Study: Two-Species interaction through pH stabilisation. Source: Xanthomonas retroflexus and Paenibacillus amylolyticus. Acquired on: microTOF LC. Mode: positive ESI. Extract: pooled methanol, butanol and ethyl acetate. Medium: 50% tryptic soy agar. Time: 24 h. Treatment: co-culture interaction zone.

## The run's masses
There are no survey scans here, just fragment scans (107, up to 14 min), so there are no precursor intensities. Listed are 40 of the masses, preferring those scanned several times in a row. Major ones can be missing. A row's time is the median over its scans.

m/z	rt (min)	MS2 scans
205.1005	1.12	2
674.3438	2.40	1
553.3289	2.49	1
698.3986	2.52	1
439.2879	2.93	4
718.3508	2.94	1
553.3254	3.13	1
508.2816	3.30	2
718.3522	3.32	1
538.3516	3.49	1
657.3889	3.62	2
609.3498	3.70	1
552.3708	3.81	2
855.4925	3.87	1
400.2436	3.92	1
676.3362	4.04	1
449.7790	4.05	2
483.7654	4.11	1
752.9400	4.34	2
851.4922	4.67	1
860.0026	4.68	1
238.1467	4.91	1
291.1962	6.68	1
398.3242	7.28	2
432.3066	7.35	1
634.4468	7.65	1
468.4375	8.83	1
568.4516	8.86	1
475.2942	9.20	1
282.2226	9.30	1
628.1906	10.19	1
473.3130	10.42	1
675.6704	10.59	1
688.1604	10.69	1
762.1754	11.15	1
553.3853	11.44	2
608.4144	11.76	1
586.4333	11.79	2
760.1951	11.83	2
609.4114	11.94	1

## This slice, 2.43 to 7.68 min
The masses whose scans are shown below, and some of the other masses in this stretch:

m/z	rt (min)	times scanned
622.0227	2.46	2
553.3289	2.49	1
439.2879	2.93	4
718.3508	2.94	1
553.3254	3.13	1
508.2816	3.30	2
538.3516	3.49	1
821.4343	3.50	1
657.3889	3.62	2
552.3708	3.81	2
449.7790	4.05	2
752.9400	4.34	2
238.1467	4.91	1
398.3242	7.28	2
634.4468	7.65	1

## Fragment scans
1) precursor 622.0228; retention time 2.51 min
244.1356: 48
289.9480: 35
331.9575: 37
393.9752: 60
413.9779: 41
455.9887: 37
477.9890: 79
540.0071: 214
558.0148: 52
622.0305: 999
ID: Reads as inorganic or metal-containing ion. This scan alone may not settle the call.

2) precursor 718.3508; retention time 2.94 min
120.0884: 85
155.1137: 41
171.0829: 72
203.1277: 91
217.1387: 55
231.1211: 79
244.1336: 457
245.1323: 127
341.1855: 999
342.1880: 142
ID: Best ion formula, uncertain: C34H52N7O8S+.

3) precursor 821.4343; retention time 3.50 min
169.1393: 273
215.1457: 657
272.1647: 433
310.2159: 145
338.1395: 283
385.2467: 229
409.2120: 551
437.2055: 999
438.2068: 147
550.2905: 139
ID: Ion C38H61N8O12+, likely [M+H]+ of C38H60N8O12; structure open.
Candidates for C38H60N8O12 [M+H]+, with the chance of each: CC(C)CC(NC(=O)C(NC(=O)C1CCCN1C(=O)C(CCC(=O)O)NC(=O)C1CCC(=O)N1)C(C)C)C(=O)NCC(=O)N1CCCC1C(=O)NC(C(=O)O)C(C)C (in silico): 0.20; not listed: 0.80

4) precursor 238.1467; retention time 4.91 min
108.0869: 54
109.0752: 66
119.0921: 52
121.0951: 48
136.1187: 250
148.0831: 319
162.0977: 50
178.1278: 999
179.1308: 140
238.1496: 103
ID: Mass differences fit C2H4O2 to 178.1278. The ion is C13H20NO3+. This scan alone may not settle the call. Much of the strong signal is not assigned to this ion.

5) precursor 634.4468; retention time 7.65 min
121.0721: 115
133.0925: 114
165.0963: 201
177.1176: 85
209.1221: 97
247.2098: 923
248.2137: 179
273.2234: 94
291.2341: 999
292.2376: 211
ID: Likely Nonoxynol-9, CCCCCCCCCc1ccc(OCCOCCOCCOCCOCCOCCOCCOCCOCCO)cc1 (C33H60O10, [M+NH4]+). Likely class: Phenol ethers.
Candidates for C33H60O10 [M+NH4]+, with the chance of each: Nonoxynol-9, CCCCCCCCCc1ccc(OCCOCCOCCOCCOCCOCCOCCOCCOCCO)cc1: 0.72; CCC(C)CCC(CC)c1ccc(OCCOCCOCCOCCOCCOCCOCCOCCOCCO)cc1: 0.07; CCCCCCC(C)(C)c1ccc(OCCOCCOCCOCCOCCOCCOCCOCCOCCO)cc1: 0.05; CCC(C)CC(C)(CC)c1ccc(OCCOCCOCCOCCOCCOCCOCCOCCOCCO)cc1: 0.04; not listed: 0.12

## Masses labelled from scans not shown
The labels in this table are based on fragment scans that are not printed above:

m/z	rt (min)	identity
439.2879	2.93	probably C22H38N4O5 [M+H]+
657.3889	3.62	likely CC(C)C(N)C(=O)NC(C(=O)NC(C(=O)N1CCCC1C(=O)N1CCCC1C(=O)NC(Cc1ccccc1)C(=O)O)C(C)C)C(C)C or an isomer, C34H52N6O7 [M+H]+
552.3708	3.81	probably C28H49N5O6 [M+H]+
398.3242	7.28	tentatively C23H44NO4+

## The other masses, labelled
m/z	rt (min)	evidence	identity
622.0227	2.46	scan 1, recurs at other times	probably an inorganic or metal-containing ion (perhaps background, or a peak's tail)
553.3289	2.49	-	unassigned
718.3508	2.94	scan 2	tentatively C34H52N7O8S+
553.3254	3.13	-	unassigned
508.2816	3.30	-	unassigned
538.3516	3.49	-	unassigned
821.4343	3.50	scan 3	probably C38H60N8O12 [M+H]+
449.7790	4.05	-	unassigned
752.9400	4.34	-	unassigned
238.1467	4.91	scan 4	probably C13H20NO3+ (the spectrum may be mixed)
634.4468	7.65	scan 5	likely Nonoxynol-9, C33H60O10 [M+NH4]+, usually a lab contaminant